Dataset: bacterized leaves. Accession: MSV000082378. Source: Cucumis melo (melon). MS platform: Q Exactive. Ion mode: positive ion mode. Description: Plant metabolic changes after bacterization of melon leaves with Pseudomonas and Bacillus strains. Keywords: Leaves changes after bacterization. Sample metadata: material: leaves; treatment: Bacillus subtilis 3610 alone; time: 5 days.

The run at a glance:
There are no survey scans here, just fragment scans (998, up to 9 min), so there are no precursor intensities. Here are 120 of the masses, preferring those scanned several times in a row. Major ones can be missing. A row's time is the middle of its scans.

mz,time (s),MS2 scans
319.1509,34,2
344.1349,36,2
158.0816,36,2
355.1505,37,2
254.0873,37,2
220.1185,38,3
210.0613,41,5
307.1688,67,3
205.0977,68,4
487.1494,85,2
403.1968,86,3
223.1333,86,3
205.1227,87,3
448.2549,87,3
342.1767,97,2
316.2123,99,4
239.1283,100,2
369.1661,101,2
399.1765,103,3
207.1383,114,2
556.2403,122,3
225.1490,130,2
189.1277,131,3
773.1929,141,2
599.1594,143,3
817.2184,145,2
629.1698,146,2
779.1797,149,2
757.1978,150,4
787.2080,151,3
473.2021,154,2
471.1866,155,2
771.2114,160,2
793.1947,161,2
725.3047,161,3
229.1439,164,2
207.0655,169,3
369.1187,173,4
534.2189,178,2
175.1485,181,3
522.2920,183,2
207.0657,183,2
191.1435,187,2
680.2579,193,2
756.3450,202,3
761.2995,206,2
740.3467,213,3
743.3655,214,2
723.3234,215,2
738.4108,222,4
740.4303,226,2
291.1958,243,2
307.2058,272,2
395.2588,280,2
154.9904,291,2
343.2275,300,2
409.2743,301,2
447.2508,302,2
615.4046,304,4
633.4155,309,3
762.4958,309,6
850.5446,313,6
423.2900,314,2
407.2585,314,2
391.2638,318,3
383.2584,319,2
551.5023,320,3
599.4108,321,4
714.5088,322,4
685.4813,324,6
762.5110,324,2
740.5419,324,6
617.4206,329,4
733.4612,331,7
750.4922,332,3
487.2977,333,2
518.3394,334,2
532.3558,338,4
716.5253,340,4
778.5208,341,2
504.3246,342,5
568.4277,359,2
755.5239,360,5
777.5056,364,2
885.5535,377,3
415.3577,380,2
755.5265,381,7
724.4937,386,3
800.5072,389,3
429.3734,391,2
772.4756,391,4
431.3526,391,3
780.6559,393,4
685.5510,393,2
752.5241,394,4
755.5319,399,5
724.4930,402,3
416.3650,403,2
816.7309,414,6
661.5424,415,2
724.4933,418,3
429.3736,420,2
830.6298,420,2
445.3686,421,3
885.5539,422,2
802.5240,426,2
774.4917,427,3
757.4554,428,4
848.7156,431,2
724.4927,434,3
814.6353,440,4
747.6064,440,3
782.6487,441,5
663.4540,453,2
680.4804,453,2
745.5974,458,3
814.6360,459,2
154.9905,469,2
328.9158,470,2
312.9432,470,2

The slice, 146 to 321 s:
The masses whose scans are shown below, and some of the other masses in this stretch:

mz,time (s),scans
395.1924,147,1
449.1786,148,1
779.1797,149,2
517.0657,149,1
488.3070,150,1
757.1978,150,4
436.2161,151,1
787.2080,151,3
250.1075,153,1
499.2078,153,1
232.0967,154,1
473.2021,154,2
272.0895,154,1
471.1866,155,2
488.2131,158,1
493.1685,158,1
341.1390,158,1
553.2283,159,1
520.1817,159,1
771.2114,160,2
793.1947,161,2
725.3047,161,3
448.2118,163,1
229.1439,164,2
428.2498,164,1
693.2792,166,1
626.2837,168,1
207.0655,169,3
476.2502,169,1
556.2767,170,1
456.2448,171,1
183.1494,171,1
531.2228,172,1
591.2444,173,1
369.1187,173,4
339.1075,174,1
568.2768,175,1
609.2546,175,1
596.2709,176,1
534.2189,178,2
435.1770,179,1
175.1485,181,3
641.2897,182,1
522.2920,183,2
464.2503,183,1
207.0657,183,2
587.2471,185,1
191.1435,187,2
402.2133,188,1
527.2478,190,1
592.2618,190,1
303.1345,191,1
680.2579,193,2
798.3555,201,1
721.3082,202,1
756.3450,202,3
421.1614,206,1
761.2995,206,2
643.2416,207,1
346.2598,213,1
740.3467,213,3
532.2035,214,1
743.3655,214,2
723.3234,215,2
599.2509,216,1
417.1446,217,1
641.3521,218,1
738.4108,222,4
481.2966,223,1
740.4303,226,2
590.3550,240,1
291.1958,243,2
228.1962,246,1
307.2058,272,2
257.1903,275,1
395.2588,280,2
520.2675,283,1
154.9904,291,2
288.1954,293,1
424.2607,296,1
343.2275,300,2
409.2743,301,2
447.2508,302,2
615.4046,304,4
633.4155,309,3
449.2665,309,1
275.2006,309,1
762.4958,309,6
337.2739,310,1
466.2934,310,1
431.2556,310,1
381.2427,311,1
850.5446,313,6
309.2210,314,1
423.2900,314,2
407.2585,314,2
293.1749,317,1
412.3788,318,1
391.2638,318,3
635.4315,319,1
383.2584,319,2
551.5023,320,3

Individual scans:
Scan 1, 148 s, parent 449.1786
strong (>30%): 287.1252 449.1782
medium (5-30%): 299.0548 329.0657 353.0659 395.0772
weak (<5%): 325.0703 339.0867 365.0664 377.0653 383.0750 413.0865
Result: Likely formula C21H30O9 ([M+Na]+, ion C21H30NaO9+). Estimated probability 0.80.
Peaks:
- m/z 449.1782 C21H30NaO9+ precursor
- m/z 287.1252 C15H20NaO4+

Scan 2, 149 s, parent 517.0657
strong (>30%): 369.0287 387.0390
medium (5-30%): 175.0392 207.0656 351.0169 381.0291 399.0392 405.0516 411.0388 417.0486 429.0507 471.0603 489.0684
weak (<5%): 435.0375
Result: Candidate ion formulas, none certain: C14H22NaO19+, score 0.22. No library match.

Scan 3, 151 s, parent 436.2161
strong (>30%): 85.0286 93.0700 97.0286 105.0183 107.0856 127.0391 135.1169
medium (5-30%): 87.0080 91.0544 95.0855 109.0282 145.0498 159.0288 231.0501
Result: Likely formula C19H30O10 ([M+NH4]+, ion C19H34NO10+). Estimated probability 0.99.
Peaks:
- m/z 231.0501 C9H11O7+
- m/z 159.0288 C6H7O5+
- m/z 145.0498 C6H9O4+
- m/z 135.1169 C10H15+
- m/z 127.0391 C6H7O3+
- m/z 109.0282 C6H5O2+
- m/z 107.0856 C8H11+
- m/z 105.0183 C3H5O4+
- m/z 97.0286 C5H5O2+
- m/z 95.0855 C7H11+
- m/z 93.0700 C7H9+
- m/z 91.0544 C7H7+
- m/z 87.0080 C3H3O3+
- m/z 85.0286 C4H5O2+
Ranked candidates for C19H30O10 [M+NH4]+:
- CC(C)C1=CC(OC2OC(COC(=O)CC(=O)O)C(O)C(O)C2O)C(C)(O)CC1, p=0.11
- CC(C)C1=C(OC2OC(COC(=O)CC(=O)O)C(O)C(O)C2O)CC(C)(O)CC1, p=0.04
- not listed, p=0.85

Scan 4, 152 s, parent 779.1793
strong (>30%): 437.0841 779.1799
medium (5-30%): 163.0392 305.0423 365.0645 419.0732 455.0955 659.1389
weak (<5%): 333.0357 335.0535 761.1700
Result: [M+Na]+ of C36H36O18; a weak lead is Isovitexin 7-O-(6'''-caffeoyl)-glucopyranoside, O=C(C=Cc1ccc(O)c(O)c1)OCC1OC(Oc2cc3oc(-c4ccc(O)cc4)cc(=O)c3c(O)c2C2OC(CO)C(O)C(O)C2O)C(O)C(O)C1O or something close to it. Estimated probability 0.53. Class: Flavonoids.
Peaks:
- m/z 779.1799 C36H36NaO18+ precursor
- m/z 761.1700 C36H34NaO17+ (loss of H2O)
- m/z 455.0955 C21H20NaO10+
- m/z 437.0841 C21H18NaO9+
- m/z 419.0732 C21H16NaO8+
- m/z 335.0535 C17H12NaO6+
- m/z 305.0423 C16H10NaO5+
- m/z 163.0392 C9H7O3+
Ranked candidates for C36H36O18 [M+Na]+:
- Isovitexin 7-O-(6'''-caffeoyl)-glucopyranoside, O=C(C=Cc1ccc(O)c(O)c1)OCC1OC(Oc2cc3oc(-c4ccc(O)cc4)cc(=O)c3c(O)c2C2OC(CO)C(O)C(O)C2O)C(O)C(O)C1O, p=0.13
- O=C(C=Cc1ccc(O)c(O)c1)OCC1OC(OC2C(c3c(O)cc4oc(-c5ccc(O)cc5)cc(=O)c4c3O)OC(CO)C(O)C2O)C(O)C(O)C1O, p=0.06
- not listed, p=0.81

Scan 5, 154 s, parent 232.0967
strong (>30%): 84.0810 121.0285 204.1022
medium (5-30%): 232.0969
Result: The ion is C13H14NO3+. Estimated probability 0.99.
Peaks:
- m/z 232.0969 C13H14NO3+ precursor
- m/z 204.1022 C12H14NO2+ (loss of CO)
- m/z 121.0285 C7H5O2+
- m/z 84.0810 C5H10N+
Ranked candidates for C13H15NO4 [M+H-H2O]+:
- 1-[(2-hydroxybenzoyl)amino]cyclopentane-1-carboxylic acid, O=C(NC1(C(=O)O)CCCC1)c1ccccc1O, p=0.26
- not listed, p=0.74

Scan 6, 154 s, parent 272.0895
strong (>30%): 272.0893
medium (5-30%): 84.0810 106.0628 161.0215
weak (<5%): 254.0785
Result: Likely formula C13H15NO4 ([M+Na]+, ion C13H15NNaO4+). Estimated probability 0.78.
Peaks:
- m/z 272.0893 C13H15NNaO4+ precursor
- m/z 254.0785 C13H13NNaO3+ (loss of H2O)
- m/z 161.0215 C7H6NaO3+
- m/z 106.0628 C5H9NNa+
- m/z 84.0810 C5H10N+
Ranked candidates for C13H15NO4 [M+Na]+:
- 1-(3-hydroxybenzoyl)piperidine-2-carboxylic acid, O=C(O)C1CCCCN1C(=O)c1cccc(O)c1, p=0.17
- not listed, p=0.83

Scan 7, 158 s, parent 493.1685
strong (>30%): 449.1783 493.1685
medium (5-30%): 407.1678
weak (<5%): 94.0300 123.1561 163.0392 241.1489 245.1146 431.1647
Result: Likely formula C22H30O11 ([M+Na]+, ion C22H30NaO11+). Estimated probability 0.97.
Peaks:
- m/z 493.1685 C22H30NaO11+ precursor
- m/z 449.1783 C21H30NaO9+ (loss of CO2)
- m/z 407.1678 C19H28NaO8+ (loss of C3H2O3)
- m/z 245.1146 C13H18NaO3+
- m/z 163.0392 C9H7O3+

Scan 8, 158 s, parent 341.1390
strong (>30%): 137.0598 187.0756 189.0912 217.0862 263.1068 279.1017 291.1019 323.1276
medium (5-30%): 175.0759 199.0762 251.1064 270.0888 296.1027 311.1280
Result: The ion is C20H21O5+. Estimated probability 1.00.
Peaks:
- m/z 323.1276 C20H19O4+ (loss of H2O)
- m/z 311.1280 C19H19O4+ (loss of CH2O)
- m/z 291.1019 C19H15O3+
- m/z 279.1017 C18H15O3+ (loss of C2H6O2)
- m/z 270.0888 C16H14O4+•
- m/z 263.1068 C18H15O2+ (loss of C2H6O3)
- m/z 251.1064 C17H15O2+ (loss of C3H6O3)
- m/z 217.0862 C13H13O3+
- m/z 199.0762 C13H11O2+
- m/z 189.0912 C12H13O2+
- m/z 187.0756 C12H11O2+
- m/z 175.0759 C11H11O2+
- m/z 137.0598 C8H9O2+

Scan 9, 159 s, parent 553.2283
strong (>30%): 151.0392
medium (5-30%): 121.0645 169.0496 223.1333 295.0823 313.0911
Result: Likely formula C27H36O12 ([M+H]+, ion C27H37O12+). Estimated probability 0.76. Class: Tannins.
Peaks:
- m/z 313.0911 C14H17O8+
- m/z 295.0823 C14H15O7+
- m/z 223.1333 C13H19O3+
- m/z 169.0496 C8H9O4+
- m/z 151.0392 C8H7O3+
- m/z 121.0645 C8H9O+

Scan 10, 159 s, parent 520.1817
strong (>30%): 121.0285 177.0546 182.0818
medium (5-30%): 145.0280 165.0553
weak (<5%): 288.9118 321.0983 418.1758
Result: The ion is C25H30NO11+. Estimated probability 0.99. Class: Cinnamic acids and derivatives.
Peaks:
- m/z 321.0983 C16H17O7+
- m/z 182.0818 C9H12NO3+
- m/z 177.0546 C10H9O3+
- m/z 165.0553 C9H9O3+
- m/z 145.0280 C9H5O2+
- m/z 121.0285 C7H5O2+

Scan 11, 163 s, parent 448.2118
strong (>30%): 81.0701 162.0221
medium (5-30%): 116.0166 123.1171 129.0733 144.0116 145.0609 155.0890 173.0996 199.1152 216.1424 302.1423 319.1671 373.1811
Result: Likely formula C19H33N3O7S ([M+H]+, ion C19H34N3O7S+). Estimated probability 0.99. Class: Carboxylic acids and derivatives.
Peaks:
- m/z 373.1811 C17H29N2O5S+ (loss of C2H5NO2)
- m/z 302.1423 C14H24NO4S+
- m/z 216.1424 C11H22NOS+
- m/z 199.1152 C11H19OS+
- m/z 173.0996 C9H17OS+
- m/z 162.0221 C5H8NO3S+
- m/z 155.0890 C9H15S+
- m/z 145.0609 C5H9N2O3+
- m/z 144.0116 C5H6NO2S+
- m/z 129.0733 C7H13S+
- m/z 123.1171 C9H15+
- m/z 116.0166 C4H6NOS+
- m/z 81.0701 C6H9+
Ranked candidates for C19H33N3O7S [M+H]+:
- CCCCCCC(CC=O)SCC(NC(=O)CCC(N)C(=O)O)C(=O)NCC(=O)O, p=0.43
- not listed, p=0.57

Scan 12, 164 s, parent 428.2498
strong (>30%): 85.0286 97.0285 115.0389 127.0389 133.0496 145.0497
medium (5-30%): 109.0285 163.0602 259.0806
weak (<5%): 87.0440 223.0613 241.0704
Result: Likely formula C18H34O10 ([M+NH4]+, ion C18H38NO10+). Estimated probability 1.00. Class: Fatty Acyls.
Peaks:
- m/z 163.0602 C6H11O5+
- m/z 145.0497 C6H9O4+
- m/z 133.0496 C5H9O4+
- m/z 127.0389 C6H7O3+
- m/z 115.0389 C5H7O3+
- m/z 109.0285 C6H5O2+
- m/z 97.0285 C5H5O2+
- m/z 85.0286 C4H5O2+

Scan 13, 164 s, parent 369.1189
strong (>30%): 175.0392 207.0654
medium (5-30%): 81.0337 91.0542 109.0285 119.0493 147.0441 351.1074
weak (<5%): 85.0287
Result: The ion is C17H21O9+. Estimated probability 1.00. Class: Cinnamic acids and derivatives.
Peaks:
- m/z 351.1074 C17H19O8+ (loss of H2O)
- m/z 207.0654 C11H11O4+
- m/z 175.0392 C10H7O3+
- m/z 147.0441 C9H7O2+
- m/z 119.0493 C8H7O+
- m/z 109.0285 C6H5O2+
- m/z 91.0542 C7H7+
- m/z 85.0287 C4H5O2+
- m/z 81.0337 C5H5O+

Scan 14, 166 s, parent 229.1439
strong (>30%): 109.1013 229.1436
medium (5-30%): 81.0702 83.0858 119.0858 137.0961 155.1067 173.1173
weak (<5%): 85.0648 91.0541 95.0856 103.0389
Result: Likely formula C12H20O4 ([M+H]+, ion C12H21O4+). Estimated probability 0.92.
Peaks:
- m/z 229.1436 C12H21O4+ precursor
- m/z 173.1173 C9H17O3+ (loss of C3H4O)
- m/z 155.1067 C9H15O2+ (loss of C3H6O2)
- m/z 137.0961 C9H13O+ (loss of C3H8O3)
- m/z 119.0858 C9H11+
- m/z 109.1013 C8H13+
- m/z 95.0856 C7H11+
- m/z 91.0541 C7H7+
- m/z 83.0858 C6H11+
- m/z 81.0702 C6H9+

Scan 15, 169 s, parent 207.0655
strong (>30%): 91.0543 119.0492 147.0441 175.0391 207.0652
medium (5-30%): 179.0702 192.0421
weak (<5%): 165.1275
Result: The ion is C11H11O4+. Estimated probability 1.00. Class: Cinnamic acids and derivatives.
Peaks:
- m/z 207.0652 C11H11O4+ precursor
- m/z 179.0702 C10H11O3+ (loss of CO)
- m/z 175.0391 C10H7O3+ (loss of CH4O)
- m/z 147.0441 C9H7O2+ (loss of C2H4O2)
- m/z 119.0492 C8H7O+ (loss of C3H4O3)
- m/z 91.0543 C7H7+

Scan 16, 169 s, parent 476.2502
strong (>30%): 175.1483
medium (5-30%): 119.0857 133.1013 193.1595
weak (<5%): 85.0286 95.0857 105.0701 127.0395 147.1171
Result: Likely formula C22H34O10 ([M+NH4]+, ion C22H38NO10+). Estimated probability 0.96.
Peaks:
- m/z 193.1595 C13H21O+
- m/z 175.1483 C13H19+
- m/z 133.1013 C10H13+
- m/z 127.0395 C6H7O3+
- m/z 119.0857 C9H11+
- m/z 95.0857 C7H11+
- m/z 85.0286 C4H5O2+
Ranked candidates for C22H34O10 [M+NH4]+:
- CC1=CC(=O)CC(C)(C)C1CCC(C)OC1OC(COC(=O)CC(=O)O)C(O)C(O)C1O, p=0.26
- not listed, p=0.74

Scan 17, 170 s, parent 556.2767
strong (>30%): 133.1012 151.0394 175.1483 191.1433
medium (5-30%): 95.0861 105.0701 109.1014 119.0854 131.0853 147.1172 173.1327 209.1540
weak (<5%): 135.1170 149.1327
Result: Likely formula C27H38O11 ([M+NH4]+, ion C27H42NO11+). Estimated probability 0.97. Class: Tannins.
Peaks:
- m/z 209.1540 C13H21O2+
- m/z 191.1433 C13H19O+
- m/z 175.1483 C13H19+
- m/z 173.1327 C13H17+
- m/z 151.0394 C8H7O3+
- m/z 149.1327 C11H17+
- m/z 147.1172 C11H15+
- m/z 133.1012 C10H13+
- m/z 131.0853 C10H11+
- m/z 119.0854 C9H11+
- m/z 109.1014 C8H13+
- m/z 105.0701 C8H9+
- m/z 95.0861 C7H11+

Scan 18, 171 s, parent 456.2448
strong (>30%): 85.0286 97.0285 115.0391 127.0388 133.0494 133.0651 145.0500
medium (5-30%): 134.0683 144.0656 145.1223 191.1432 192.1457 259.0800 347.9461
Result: Likely formula C19H34O11 ([M+NH4]+, ion C19H38NO11+). Estimated probability 0.95.
Peaks:
- m/z 191.1432 C13H19O+
- m/z 145.1223 C8H17O2+
- m/z 145.0500 C6H9O4+
- m/z 133.0651 C9H9O+
- m/z 133.0494 C5H9O4+
- m/z 127.0388 C6H7O3+
- m/z 115.0391 C5H7O3+
- m/z 97.0285 C5H5O2+
- m/z 85.0286 C4H5O2+

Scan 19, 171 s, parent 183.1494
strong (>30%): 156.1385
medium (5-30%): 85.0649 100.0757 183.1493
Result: Likely formula C10H18N2O ([M+H]+, ion C10H19N2O+). Estimated probability 0.99.
Peaks:
- m/z 183.1493 C10H19N2O+ precursor
- m/z 156.1385 C9H18NO+ (loss of HCN)
- m/z 100.0757 C5H10NO+ (loss of C5H9N)
- m/z 85.0649 C5H9O+ (loss of C5H10N2)

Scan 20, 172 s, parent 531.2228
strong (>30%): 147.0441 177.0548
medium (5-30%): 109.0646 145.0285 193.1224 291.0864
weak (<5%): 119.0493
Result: Best ion formula, uncertain: C28H35O10+. Estimated probability 0.66.
Peaks:
- m/z 291.0864 C15H15O6+
- m/z 193.1224 C12H17O2+
- m/z 177.0548 C10H9O3+
- m/z 147.0441 C9H7O2+
- m/z 145.0285 C9H5O2+
- m/z 119.0493 C8H7O+
- m/z 109.0646 C7H9O+

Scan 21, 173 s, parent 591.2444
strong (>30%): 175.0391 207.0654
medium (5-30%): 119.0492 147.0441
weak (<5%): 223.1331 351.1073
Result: The ion is C30H39O12+. Estimated probability 1.00.
Peaks:
- m/z 351.1073 C17H19O8+
- m/z 223.1331 C13H19O3+
- m/z 207.0654 C11H11O4+
- m/z 175.0391 C10H7O3+
- m/z 147.0441 C9H7O2+
- m/z 119.0492 C8H7O+

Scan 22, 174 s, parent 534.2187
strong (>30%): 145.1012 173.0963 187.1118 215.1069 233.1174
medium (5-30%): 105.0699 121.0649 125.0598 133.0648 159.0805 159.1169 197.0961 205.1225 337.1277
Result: Likely formula C23H32O13 ([M+NH4]+, ion C23H36NO13+). Estimated probability 1.00.
Peaks:
- m/z 337.1277 C17H21O7+
- m/z 233.1174 C14H17O3+
- m/z 215.1069 C14H15O2+
- m/z 205.1225 C13H17O2+
- m/z 197.0961 C14H13O+
- m/z 187.1118 C13H15O+
- m/z 173.0963 C12H13O+
- m/z 159.1169 C12H15+
- m/z 159.0805 C11H11O+
- m/z 145.1012 C11H13+
- m/z 133.0648 C9H9O+
- m/z 125.0598 C7H9O2+
- m/z 121.0649 C8H9O+
- m/z 105.0699 C8H9+

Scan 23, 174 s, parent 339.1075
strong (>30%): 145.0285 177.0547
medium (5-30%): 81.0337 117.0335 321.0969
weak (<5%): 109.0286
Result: The ion is C16H19O8+. Estimated probability 1.00. Class: Cinnamic acids and derivatives.
Peaks:
- m/z 321.0969 C16H17O7+ (loss of H2O)
- m/z 177.0547 C10H9O3+
- m/z 145.0285 C9H5O2+
- m/z 117.0335 C8H5O+
- m/z 81.0337 C5H5O+

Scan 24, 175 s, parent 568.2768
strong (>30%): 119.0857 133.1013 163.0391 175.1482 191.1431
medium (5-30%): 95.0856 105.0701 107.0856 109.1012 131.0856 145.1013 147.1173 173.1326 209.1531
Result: Likely formula C28H38O11 ([M+NH4]+, ion C28H42NO11+). Estimated probability 0.98.
Peaks:
- m/z 209.1531 C13H21O2+
- m/z 191.1431 C13H19O+
- m/z 175.1482 C13H19+
- m/z 173.1326 C13H17+
- m/z 163.0391 C9H7O3+
- m/z 147.1173 C11H15+
- m/z 145.1013 C11H13+
- m/z 133.1013 C10H13+
- m/z 131.0856 C10H11+
- m/z 119.0857 C9H11+
- m/z 109.1012 C8H13+
- m/z 107.0856 C8H11+
- m/z 105.0701 C8H9+
- m/z 95.0856 C7H11+
Ranked candidates for C28H38O11 [M+NH4]+:
- CC(C=CC1(O)C(C)CC(=O)CC1(C)C)OC1OC(COC(=O)C=Cc2ccc(O)c(O)c2)C(O)C(O)C1O, p=0.17
- not listed, p=0.83

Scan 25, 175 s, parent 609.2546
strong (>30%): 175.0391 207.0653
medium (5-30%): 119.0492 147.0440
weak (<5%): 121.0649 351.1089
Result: The ion is C30H41O13+. Estimated probability 0.99.
Peaks:
- m/z 351.1089 C17H19O8+
- m/z 207.0653 C11H11O4+
- m/z 175.0391 C10H7O3+
- m/z 147.0440 C9H7O2+
- m/z 119.0492 C8H7O+

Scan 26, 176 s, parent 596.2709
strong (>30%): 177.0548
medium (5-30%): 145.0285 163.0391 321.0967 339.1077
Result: Likely formula C29H38O12 ([M+NH4]+, ion C29H42NO12+). Estimated probability 0.99.
Peaks:
- m/z 339.1077 C16H19O8+
- m/z 321.0967 C16H17O7+
- m/z 177.0548 C10H9O3+
- m/z 163.0391 C9H7O3+
- m/z 145.0285 C9H5O2+

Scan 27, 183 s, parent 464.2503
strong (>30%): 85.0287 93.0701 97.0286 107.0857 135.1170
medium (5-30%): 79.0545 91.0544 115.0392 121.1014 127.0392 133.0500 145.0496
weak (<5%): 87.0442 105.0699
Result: [M+NH4]+ of C21H34O10; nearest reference CC1(C)C2CC=C(COC3OC(COC4OCC(O)(CO)C4O)C(O)C(O)C3O)C1C2, or a close isomer. Class: Prenol lipids.
Peaks:
- m/z 145.0496 C6H9O4+
- m/z 135.1170 C10H15+
- m/z 133.0500 C5H9O4+
- m/z 127.0392 C6H7O3+
- m/z 115.0392 C5H7O3+
- m/z 107.0857 C8H11+
- m/z 105.0699 C8H9+
- m/z 97.0286 C5H5O2+
- m/z 93.0701 C7H9+
- m/z 91.0544 C7H7+
- m/z 87.0442 C4H7O2+
- m/z 85.0287 C4H5O2+
- m/z 79.0545 C6H7+

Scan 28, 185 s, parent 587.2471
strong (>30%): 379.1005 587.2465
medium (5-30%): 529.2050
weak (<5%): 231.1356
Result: Likely formula C29H40O11 ([M+Na]+, ion C29H40NaO11+). Estimated probability 0.99.
Peaks:
- m/z 587.2465 C29H40NaO11+ precursor
- m/z 529.2050 C26H34NaO10+ (loss of C3H6O)
- m/z 379.1005 C16H20NaO9+
- m/z 231.1356 C13H20NaO2+

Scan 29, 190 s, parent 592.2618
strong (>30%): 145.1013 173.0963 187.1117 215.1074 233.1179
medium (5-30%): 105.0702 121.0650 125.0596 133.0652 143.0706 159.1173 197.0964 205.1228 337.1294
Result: The ion is C26H42NO14+. Estimated probability 0.95.
Peaks:
- m/z 337.1294 C17H21O7+
- m/z 233.1179 C14H17O3+
- m/z 215.1074 C14H15O2+
- m/z 205.1228 C13H17O2+
- m/z 197.0964 C14H13O+
- m/z 187.1117 C13H15O+
- m/z 173.0963 C12H13O+
- m/z 159.1173 C12H15+
- m/z 145.1013 C11H13+
- m/z 143.0706 C7H11O3+
- m/z 133.0652 C9H9O+
- m/z 125.0596 C7H9O2+
- m/z 121.0650 C8H9O+
- m/z 105.0702 C8H9+

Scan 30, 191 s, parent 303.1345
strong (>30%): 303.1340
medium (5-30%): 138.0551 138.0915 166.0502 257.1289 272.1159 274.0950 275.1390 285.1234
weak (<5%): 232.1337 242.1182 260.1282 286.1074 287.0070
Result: Likely formula C16H18N2O4 ([M+H]+, ion C16H19N2O4+). Estimated probability 0.86.
Peaks:
- m/z 303.1340 C16H19N2O4+ precursor
- m/z 286.1074 C16H16NO4+ (loss of NH3)
- m/z 285.1234 C16H17N2O3+ (loss of H2O)
- m/z 275.1390 C15H19N2O3+ (loss of CO)
- m/z 274.0950 C14H14N2O4+•
- m/z 272.1159 C15H16N2O3+•
- m/z 260.1282 C15H18NO3+ (loss of HNCO)
- m/z 257.1289 C15H17N2O2+ (loss of CH2O2)
- m/z 242.1182 C15H16NO2+ (loss of CH3NO2)
- m/z 232.1337 C14H18NO2+ (loss of C2HNO2)
- m/z 166.0502 C8H8NO3+
- m/z 138.0915 C8H12NO+
- m/z 138.0551 C7H8NO2+

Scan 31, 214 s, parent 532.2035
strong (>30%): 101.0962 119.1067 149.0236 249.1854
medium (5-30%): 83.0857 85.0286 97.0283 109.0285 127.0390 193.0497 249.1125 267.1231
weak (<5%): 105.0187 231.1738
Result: Likely formula C23H30O13 ([M+NH4]+, ion C23H34NO13+). Estimated probability 0.86.
Peaks:
- m/z 267.1231 C14H19O5+
- m/z 249.1854 C16H25O2+
- m/z 249.1125 C14H17O4+
- m/z 231.1738 C16H23O+
- m/z 193.0497 C10H9O4+
- m/z 149.0236 C8H5O3+
- m/z 127.0390 C6H7O3+
- m/z 119.1067 C6H15O2+
- m/z 109.0285 C6H5O2+
- m/z 105.0187 C3H5O4+
- m/z 101.0962 C6H13O+
- m/z 97.0283 C5H5O2+
- m/z 85.0286 C4H5O2+
- m/z 83.0857 C6H11+

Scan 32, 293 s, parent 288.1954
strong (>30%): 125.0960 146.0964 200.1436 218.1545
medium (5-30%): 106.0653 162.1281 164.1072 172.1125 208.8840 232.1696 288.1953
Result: The ion is C18H26NO2+. Estimated probability 0.99.
Peaks:
- m/z 288.1953 C18H26NO2+ precursor
- m/z 232.1696 C15H22NO+ (loss of C3H4O)
- m/z 218.1545 C14H20NO+ (loss of C4H6O)
- m/z 200.1436 C14H18N+ (loss of C4H8O2)
- m/z 172.1125 C12H14N+
- m/z 164.1072 C10H14NO+
- m/z 162.1281 C11H16N+
- m/z 146.0964 C10H12N+
- m/z 125.0960 C8H13O+
- m/z 106.0653 C7H8N+

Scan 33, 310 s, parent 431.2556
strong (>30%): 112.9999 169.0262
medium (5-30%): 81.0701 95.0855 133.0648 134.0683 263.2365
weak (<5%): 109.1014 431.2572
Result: The ion is C22H40O6P+. Another ion of the same compound would help confirm this. Estimated probability 0.92.
Peaks:
- m/z 431.2572 C22H40O6P+ precursor
- m/z 263.2365 C18H31O+
- m/z 169.0262 C4H10O5P+
- m/z 133.0648 C9H9O+
- m/z 112.9999 CH6O4P+
- m/z 95.0855 C7H11+
- m/z 81.0701 C6H9+

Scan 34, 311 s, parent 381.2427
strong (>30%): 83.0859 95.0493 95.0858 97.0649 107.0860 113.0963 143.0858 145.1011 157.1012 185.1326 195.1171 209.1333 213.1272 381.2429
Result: The ion is C25H33O3+. Estimated probability 0.98.
Peaks:
- m/z 381.2429 C25H33O3+ precursor
- m/z 213.1272 C15H17O+
- m/z 209.1333 C16H17+
- m/z 195.1171 C15H15+
- m/z 185.1326 C14H17+
- m/z 157.1012 C12H13+
- m/z 145.1011 C11H13+
- m/z 143.0858 C11H11+
- m/z 113.0963 C7H13O+
- m/z 107.0860 C8H11+
- m/z 97.0649 C6H9O+
- m/z 95.0858 C7H11+
- m/z 95.0493 C6H7O+
- m/z 83.0859 C6H11+

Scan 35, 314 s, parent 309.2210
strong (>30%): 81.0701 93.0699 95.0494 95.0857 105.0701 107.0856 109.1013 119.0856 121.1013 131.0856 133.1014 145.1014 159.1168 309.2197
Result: The ion is C22H29O+. Estimated probability 0.97.
Peaks:
- m/z 309.2197 C22H29O+ precursor
- m/z 159.1168 C12H15+
- m/z 145.1014 C11H13+
- m/z 133.1014 C10H13+
- m/z 131.0856 C10H11+
- m/z 121.1013 C9H13+
- m/z 119.0856 C9H11+
- m/z 109.1013 C8H13+
- m/z 107.0856 C8H11+
- m/z 105.0701 C8H9+
- m/z 95.0857 C7H11+
- m/z 95.0494 C6H7O+
- m/z 93.0699 C7H9+
- m/z 81.0701 C6H9+

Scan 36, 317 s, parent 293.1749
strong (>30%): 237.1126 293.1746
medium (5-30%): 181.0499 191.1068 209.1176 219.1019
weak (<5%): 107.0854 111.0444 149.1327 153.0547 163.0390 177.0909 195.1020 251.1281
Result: The ion is C17H25O4+. Estimated probability 0.99.
Peaks:
- m/z 293.1746 C17H25O4+ precursor
- m/z 251.1281 C14H19O4+ (loss of C3H6)
- m/z 237.1126 C13H17O4+ (loss of C4H8)
- m/z 219.1019 C13H15O3+ (loss of C4H10O)
- m/z 209.1176 C12H17O3+ (loss of C5H8O)
- m/z 195.1020 C11H15O3+ (loss of C6H10O)
- m/z 191.1068 C12H15O2+
- m/z 181.0499 C9H9O4+
- m/z 177.0909 C11H13O2+
- m/z 163.0390 C9H7O3+
- m/z 153.0547 C8H9O3+
- m/z 149.1327 C11H17+
- m/z 111.0444 C6H7O2+
- m/z 107.0854 C8H11+

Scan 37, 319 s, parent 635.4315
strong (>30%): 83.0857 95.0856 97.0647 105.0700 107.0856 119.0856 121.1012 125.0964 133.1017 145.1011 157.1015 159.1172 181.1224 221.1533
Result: Best ion formula, uncertain: C40H59O6+. Another ion of the same compound would help confirm this. Estimated probability 0.65.
Peaks:
- m/z 221.1533 C14H21O2+
- m/z 181.1224 C11H17O2+
- m/z 159.1172 C12H15+
- m/z 157.1015 C12H13+
- m/z 145.1011 C11H13+
- m/z 133.1017 C10H13+
- m/z 125.0964 C8H13O+
- m/z 121.1012 C9H13+
- m/z 119.0856 C9H11+
- m/z 107.0856 C8H11+
- m/z 105.0700 C8H9+
- m/z 97.0647 C6H9O+
- m/z 95.0856 C7H11+
- m/z 83.0857 C6H11+

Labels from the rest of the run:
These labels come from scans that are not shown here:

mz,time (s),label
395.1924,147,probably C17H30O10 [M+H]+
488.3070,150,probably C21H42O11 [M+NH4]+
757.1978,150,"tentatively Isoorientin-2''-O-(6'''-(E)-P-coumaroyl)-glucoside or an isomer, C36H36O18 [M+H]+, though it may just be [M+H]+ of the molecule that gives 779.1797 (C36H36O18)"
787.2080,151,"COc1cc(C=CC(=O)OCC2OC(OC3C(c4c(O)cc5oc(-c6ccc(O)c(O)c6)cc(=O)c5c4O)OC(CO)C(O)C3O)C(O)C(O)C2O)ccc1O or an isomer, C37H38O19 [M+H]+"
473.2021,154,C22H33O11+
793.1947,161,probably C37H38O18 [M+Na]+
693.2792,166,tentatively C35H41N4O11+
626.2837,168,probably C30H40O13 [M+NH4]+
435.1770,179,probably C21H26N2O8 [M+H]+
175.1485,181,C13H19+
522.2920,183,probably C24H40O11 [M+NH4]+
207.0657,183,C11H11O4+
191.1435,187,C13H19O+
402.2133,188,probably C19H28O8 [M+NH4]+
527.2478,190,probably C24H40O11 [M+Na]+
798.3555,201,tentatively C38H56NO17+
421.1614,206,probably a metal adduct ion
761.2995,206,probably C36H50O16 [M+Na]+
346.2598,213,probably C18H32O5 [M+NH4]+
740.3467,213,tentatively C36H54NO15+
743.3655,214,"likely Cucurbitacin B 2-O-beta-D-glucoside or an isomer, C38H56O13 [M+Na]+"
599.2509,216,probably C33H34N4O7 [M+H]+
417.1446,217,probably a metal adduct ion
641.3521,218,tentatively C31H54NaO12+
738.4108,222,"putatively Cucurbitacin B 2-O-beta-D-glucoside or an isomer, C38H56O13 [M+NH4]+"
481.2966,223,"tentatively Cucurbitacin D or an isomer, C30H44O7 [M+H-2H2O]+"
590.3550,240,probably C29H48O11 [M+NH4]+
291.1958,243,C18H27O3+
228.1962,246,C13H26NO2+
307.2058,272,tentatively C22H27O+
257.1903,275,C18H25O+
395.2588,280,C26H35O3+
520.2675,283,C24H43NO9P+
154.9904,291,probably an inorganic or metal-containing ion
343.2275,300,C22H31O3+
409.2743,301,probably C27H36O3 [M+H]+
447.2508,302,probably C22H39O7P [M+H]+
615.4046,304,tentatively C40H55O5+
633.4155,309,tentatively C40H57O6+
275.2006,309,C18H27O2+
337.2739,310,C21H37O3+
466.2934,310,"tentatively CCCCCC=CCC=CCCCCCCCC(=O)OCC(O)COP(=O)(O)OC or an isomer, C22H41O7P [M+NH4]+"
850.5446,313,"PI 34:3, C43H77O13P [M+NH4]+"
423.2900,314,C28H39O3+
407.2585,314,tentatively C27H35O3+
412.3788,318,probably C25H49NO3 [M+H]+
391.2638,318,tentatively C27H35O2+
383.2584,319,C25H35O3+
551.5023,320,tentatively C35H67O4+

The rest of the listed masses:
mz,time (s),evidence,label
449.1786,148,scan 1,probably C21H30O9 [M+Na]+
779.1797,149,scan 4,"tentatively Isovitexin 7-O-(6'''-caffeoyl)-glucopyranoside or an isomer, C36H36O18 [M+Na]+"
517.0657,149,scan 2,not assigned
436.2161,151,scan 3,probably C19H30O10 [M+NH4]+
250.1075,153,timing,probably [M+H]+ of the molecule that gives 272.0895 (C13H15NO4)
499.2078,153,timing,probably [2M+H]+ of the molecule that gives 272.0895 (C13H15NO4)
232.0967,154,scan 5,C13H14NO3+
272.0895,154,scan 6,probably C13H15NO4 [M+Na]+
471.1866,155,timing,probably [M+H]+ of the molecule that gives 493.1685 (C22H30O11)
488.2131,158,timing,probably [M+NH4]+ of the molecule that gives 493.1685 (C22H30O11)
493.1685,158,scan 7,probably C22H30O11 [M+Na]+
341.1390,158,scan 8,C20H21O5+
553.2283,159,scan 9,probably C27H36O12 [M+H]+
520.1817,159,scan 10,C25H30NO11+
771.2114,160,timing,probably [M+H]+ of the molecule that gives 793.1947 (C37H38O18)
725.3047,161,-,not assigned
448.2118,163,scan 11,probably C19H33N3O7S [M+H]+
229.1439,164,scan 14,probably C12H20O4 [M+H]+
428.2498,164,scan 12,probably C18H34O10 [M+NH4]+
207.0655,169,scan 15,C11H11O4+
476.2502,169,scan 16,probably C22H34O10 [M+NH4]+
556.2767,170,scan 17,probably C27H38O11 [M+NH4]+
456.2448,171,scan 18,probably C19H34O11 [M+NH4]+
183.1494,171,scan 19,probably C10H18N2O [M+H]+
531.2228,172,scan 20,tentatively C28H35O10+
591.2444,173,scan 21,C30H39O12+
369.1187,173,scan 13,C17H21O9+
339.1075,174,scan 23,C16H19O8+
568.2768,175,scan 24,probably C28H38O11 [M+NH4]+
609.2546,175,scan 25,C30H41O13+
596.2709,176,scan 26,probably C29H38O12 [M+NH4]+
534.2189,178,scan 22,probably C23H32O13 [M+NH4]+
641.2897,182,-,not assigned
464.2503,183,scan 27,"tentatively CC1(C)C2CC=C(COC3OC(COC4OCC(O)(CO)C4O)C(O)C(O)C3O)C1C2 or an isomer, C21H34O10 [M+NH4]+"
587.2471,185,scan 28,probably C29H40O11 [M+Na]+
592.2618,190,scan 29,C26H42NO14+
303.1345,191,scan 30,probably C16H18N2O4 [M+H]+
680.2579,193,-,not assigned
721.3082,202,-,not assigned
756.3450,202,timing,probably [M+NH4]+ of the molecule that gives 761.2995 (C36H50O16)
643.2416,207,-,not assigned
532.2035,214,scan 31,probably C23H30O13 [M+NH4]+
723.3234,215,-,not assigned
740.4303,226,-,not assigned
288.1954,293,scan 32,C18H26NO2+
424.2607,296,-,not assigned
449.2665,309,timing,probably [M+H]+ of the molecule that gives 466.2934 (tentatively CCCCCC=CCC=CCCCCCCCC(=O)OCC(O)COP(=O)(O)OC or an isomer)
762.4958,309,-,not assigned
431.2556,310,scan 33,probably C22H40O6P+
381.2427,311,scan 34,C25H33O3+
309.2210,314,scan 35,C22H29O+
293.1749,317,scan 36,C17H25O4+
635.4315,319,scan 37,tentatively C40H59O6+

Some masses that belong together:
- At 154 s, 3 masses probably come from one molecule, C13H15NO4: 272.0895 [M+Na]+, 250.1075 [M+H]+ and 499.2078 [2M+H]+.
- At 158 s, 3 masses probably come from one molecule, C22H30O11: 493.1685 [M+Na]+, 471.1866 [M+H]+ and 488.2131 [M+NH4]+.
- At 161 s, 2 masses probably come from one molecule, C37H38O18: 793.1947 [M+Na]+ and 771.2114 [M+H]+.
- At 206 s, 2 masses probably come from one molecule, C36H50O16: 761.2995 [M+Na]+ and 756.3450 [M+NH4]+.
- At 310 s, 2 masses probably come from one molecule, tentatively CCCCCC=CCC=CCCCCCCCC(=O)OCC(O)COP(=O)(O)OC or an isomer (C22H41O7P): 466.2934 [M+NH4]+ and 449.2665 [M+H]+.